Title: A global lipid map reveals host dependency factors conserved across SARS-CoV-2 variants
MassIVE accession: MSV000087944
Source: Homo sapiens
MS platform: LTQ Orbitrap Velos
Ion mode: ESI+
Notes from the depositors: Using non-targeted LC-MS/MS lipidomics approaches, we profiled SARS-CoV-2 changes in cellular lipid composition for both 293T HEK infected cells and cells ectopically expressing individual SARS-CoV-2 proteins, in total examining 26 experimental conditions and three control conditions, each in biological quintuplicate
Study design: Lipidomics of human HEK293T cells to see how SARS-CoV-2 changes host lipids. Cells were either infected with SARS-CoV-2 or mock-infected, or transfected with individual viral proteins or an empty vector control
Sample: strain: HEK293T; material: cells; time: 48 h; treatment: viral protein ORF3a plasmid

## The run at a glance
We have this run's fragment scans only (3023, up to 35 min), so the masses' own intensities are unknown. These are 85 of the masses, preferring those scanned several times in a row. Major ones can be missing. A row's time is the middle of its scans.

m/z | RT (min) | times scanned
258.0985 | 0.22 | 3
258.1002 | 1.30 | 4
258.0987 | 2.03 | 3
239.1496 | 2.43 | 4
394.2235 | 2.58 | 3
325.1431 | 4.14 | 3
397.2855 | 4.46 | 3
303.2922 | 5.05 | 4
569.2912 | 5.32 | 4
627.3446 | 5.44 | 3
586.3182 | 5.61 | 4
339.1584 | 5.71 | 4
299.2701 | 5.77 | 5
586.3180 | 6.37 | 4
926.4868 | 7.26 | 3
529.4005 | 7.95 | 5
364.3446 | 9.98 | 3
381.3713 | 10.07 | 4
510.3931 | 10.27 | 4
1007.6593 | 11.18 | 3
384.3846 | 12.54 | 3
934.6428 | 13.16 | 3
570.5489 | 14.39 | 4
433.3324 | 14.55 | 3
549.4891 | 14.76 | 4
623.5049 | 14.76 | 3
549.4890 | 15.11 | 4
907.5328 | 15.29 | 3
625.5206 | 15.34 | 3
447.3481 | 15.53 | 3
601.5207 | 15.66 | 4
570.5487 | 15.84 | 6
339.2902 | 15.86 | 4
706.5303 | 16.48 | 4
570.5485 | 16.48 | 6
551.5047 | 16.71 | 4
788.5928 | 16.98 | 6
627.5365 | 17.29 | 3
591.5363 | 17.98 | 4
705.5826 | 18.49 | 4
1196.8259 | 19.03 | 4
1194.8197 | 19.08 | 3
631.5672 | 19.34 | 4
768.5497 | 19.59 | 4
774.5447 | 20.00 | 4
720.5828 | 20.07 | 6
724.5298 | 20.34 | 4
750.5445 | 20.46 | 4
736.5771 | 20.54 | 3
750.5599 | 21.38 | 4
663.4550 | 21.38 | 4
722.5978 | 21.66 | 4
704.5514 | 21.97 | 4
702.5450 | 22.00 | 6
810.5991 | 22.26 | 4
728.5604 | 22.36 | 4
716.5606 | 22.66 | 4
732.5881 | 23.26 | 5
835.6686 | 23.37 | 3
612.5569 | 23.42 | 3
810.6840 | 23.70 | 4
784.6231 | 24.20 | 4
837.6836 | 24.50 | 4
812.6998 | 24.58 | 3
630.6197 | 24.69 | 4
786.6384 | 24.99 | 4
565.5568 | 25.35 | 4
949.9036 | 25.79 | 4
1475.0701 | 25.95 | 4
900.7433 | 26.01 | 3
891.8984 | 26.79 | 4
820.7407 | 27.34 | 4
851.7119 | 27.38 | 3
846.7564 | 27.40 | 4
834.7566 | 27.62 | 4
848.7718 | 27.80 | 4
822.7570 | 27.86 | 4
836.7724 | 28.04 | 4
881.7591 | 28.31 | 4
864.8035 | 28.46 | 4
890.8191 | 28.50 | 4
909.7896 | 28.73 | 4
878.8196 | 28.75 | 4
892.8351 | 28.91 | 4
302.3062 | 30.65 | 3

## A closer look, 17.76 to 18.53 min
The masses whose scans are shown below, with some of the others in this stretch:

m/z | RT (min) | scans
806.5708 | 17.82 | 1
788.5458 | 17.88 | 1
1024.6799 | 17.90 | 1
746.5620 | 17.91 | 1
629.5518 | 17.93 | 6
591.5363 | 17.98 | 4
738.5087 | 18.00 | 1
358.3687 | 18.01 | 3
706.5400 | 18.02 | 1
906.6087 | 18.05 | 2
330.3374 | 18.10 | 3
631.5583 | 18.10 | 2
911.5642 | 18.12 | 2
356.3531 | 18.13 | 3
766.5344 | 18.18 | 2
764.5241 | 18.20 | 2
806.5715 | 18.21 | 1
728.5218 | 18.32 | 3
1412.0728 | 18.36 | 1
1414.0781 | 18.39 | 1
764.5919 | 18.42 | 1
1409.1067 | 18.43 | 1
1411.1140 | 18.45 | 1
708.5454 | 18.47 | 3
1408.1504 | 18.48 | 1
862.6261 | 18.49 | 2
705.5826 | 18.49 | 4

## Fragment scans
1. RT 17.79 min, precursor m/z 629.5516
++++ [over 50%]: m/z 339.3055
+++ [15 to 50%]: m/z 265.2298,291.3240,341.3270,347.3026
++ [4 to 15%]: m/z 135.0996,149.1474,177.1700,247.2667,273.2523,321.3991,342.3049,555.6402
Ion formula probably C41H73O4+. Much of the strong signal is not assigned to this ion.

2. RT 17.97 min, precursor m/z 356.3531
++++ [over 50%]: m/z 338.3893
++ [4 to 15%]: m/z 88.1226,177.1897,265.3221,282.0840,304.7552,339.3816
Ion formula C22H46NO2+; adduct and structure open. Much of the strong signal is not assigned to this ion.

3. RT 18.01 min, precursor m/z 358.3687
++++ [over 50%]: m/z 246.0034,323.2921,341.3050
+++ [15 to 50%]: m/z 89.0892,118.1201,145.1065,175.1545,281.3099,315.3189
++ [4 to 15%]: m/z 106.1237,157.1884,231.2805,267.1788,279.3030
Ion formula C22H48NO2+; adduct and structure open. Much of the strong signal is not assigned to this ion.

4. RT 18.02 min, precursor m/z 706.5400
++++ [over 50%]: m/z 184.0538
Ion formula probably C38H77NO8P+. This scan alone may not settle the call.

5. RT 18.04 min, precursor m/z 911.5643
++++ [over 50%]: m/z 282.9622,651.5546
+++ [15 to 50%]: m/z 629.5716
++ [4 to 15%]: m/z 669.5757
Ion C47H85NaO13P+, likely [M+Na]+ of C47H85O13P; structure open. This scan alone may not settle the call.
Fragment ions: m/z 651.5546 C38H76NaO6+ | m/z 629.5716 C38H77O6+ | m/z 282.9622 C8H5NaO8P+

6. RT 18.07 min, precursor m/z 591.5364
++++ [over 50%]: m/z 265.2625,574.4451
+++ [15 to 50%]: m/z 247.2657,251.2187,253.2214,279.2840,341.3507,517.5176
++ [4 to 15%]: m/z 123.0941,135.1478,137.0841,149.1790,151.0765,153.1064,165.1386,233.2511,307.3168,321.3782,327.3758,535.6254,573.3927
Ion formula probably C38H71O4+. This scan alone may not settle the call. Much of the strong signal is not assigned to this ion.

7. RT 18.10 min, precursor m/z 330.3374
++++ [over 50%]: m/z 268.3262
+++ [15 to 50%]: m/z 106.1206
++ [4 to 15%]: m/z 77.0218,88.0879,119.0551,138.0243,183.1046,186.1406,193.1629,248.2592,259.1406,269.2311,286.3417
Ion formula probably C20H44NO2+. Much of the strong signal is not assigned to this ion.

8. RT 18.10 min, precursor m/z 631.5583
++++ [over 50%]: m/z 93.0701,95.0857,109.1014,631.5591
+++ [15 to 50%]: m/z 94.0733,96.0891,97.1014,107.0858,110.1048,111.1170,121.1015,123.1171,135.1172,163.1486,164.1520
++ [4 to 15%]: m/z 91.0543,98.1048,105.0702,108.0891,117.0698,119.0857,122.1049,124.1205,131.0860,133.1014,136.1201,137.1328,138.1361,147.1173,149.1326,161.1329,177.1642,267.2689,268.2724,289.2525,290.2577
Low-mass fragments fit 163.1486 C12H19+, 161.1329 C12H17+, 149.1326 C11H17+, 147.1173 C11H15+, 137.1328 C10H17+, 135.1172 C10H15+, 133.1014 C10H13+, 131.0860 C10H11+, 123.1171 C9H15+, 121.1015 C9H13+, 119.0857 C9H11+, 117.0698 C9H9+, 111.1170 C8H15+, 109.1014 C8H13+, 107.0858 C8H11+, 105.0702 C8H9+, 97.1014 C7H13+, 95.0857 C7H11+, 93.0701 C7H9+, 91.0543 C7H7+. No confident formula. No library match.

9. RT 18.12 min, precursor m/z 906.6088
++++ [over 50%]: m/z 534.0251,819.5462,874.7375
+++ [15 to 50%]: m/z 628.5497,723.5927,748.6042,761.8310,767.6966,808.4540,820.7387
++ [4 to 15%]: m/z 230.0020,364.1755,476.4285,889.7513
Appears at about the same time as scan 5, and together they fit one molecule, C47H85O13P, as [M+Na]+ there and [M+NH4]+ here. So this ion is probably C47H89NO13P+.

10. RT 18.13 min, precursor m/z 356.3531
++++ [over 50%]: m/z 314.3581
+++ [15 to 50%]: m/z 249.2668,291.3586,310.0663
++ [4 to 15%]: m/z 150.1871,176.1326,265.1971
Ion formula C22H46NO2+; adduct and structure open. Much of the strong signal is not assigned to this ion.

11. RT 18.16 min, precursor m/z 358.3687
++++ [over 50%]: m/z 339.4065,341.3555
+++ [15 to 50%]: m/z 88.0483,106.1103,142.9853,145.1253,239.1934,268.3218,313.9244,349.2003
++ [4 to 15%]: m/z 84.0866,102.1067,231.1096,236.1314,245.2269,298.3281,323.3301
Ion formula probably C22H48NO2+.

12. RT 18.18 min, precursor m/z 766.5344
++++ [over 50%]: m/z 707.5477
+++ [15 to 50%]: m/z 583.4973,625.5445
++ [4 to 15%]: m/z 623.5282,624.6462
Ion formula C41H78NNaO8P+; adduct and structure open. This scan alone may not settle the call.

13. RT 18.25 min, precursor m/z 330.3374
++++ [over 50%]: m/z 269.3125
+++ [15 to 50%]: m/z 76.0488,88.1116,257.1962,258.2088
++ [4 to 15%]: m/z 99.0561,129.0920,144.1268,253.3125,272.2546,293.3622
Ion formula C20H44NO2+; adduct and structure open. Much of the strong signal is not assigned to this ion.

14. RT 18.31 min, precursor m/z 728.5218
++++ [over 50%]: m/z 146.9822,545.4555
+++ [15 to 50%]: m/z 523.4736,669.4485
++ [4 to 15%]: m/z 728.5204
Ion C38H76NNaO8P+, likely [M+Na]+ of C38H76NO8P; structure open.
Fragment ions: m/z 728.5204 C38H76NNaO8P+ precursor | m/z 669.4485 C35H67NaO8P+ (loss of C3H9N) | m/z 545.4555 C33H62NaO4+ (loss of C5H14NO4P) | m/z 523.4736 C33H63O4+ | m/z 146.9822 C2H5NaO4P+

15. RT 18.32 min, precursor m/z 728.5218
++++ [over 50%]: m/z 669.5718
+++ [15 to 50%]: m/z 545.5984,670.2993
Ion formula C38H76NNaO8P+; adduct and structure open. This scan alone may not settle the call. Much of the strong signal is not assigned to this ion.

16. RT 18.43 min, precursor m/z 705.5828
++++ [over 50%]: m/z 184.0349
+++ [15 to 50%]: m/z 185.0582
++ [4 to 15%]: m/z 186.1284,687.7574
Ion formula probably C47H77O4+. This scan alone may not settle the call. Much of the strong signal is not assigned to this ion.

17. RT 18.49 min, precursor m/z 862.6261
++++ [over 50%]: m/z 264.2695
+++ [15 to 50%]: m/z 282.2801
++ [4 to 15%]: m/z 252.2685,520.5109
A weak lead: Hex2Cer 34:1;O2, C46H87NO13, [M+H]+.
Fragment ions: m/z 520.5109 C34H66NO2+ | m/z 282.2801 C18H36NO+ | m/z 264.2695 C18H34N+ | m/z 252.2685 C17H34N+

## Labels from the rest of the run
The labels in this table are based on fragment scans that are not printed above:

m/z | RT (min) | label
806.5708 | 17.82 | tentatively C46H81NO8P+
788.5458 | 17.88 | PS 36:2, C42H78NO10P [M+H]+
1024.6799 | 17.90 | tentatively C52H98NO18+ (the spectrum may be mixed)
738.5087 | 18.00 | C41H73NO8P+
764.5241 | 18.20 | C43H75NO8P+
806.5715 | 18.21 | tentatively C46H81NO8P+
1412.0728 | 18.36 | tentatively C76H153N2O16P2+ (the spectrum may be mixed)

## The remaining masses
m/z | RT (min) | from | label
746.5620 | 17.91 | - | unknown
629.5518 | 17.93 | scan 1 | tentatively C41H73O4+ (the spectrum may be mixed)
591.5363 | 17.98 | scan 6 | tentatively C38H71O4+ (the spectrum may be mixed)
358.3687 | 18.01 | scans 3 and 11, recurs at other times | probably C22H48NO2+ (the spectrum may be mixed) (perhaps background, or a peak's tail)
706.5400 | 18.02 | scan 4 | tentatively C38H77NO8P+
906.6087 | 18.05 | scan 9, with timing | probably [M+NH4]+ of the molecule that gives 911.5642 (C47H85O13P)
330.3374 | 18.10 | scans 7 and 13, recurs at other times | tentatively C20H44NO2+ (the spectrum may be mixed) (perhaps background, or a peak's tail)
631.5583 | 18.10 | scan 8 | unknown
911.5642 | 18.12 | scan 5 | probably C47H85O13P [M+Na]+
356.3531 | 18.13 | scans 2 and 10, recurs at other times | probably C22H46NO2+ (the spectrum may be mixed) (perhaps background, or a peak's tail)
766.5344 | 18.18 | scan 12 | probably C41H78NNaO8P+
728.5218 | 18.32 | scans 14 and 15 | probably C38H76NO8P [M+Na]+
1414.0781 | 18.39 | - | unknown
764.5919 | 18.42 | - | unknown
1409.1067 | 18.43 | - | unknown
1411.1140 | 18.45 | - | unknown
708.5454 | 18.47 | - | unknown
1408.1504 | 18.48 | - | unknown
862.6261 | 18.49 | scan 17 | tentatively Hex2Cer 34:1;O2, C46H87NO13 [M+H]+
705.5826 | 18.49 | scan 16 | tentatively C47H77O4+ (the spectrum may be mixed)

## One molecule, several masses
- At 18.12 min, 2 masses probably come from one molecule, C47H85O13P: 911.5642 [M+Na]+ and 906.6087 [M+NH4]+.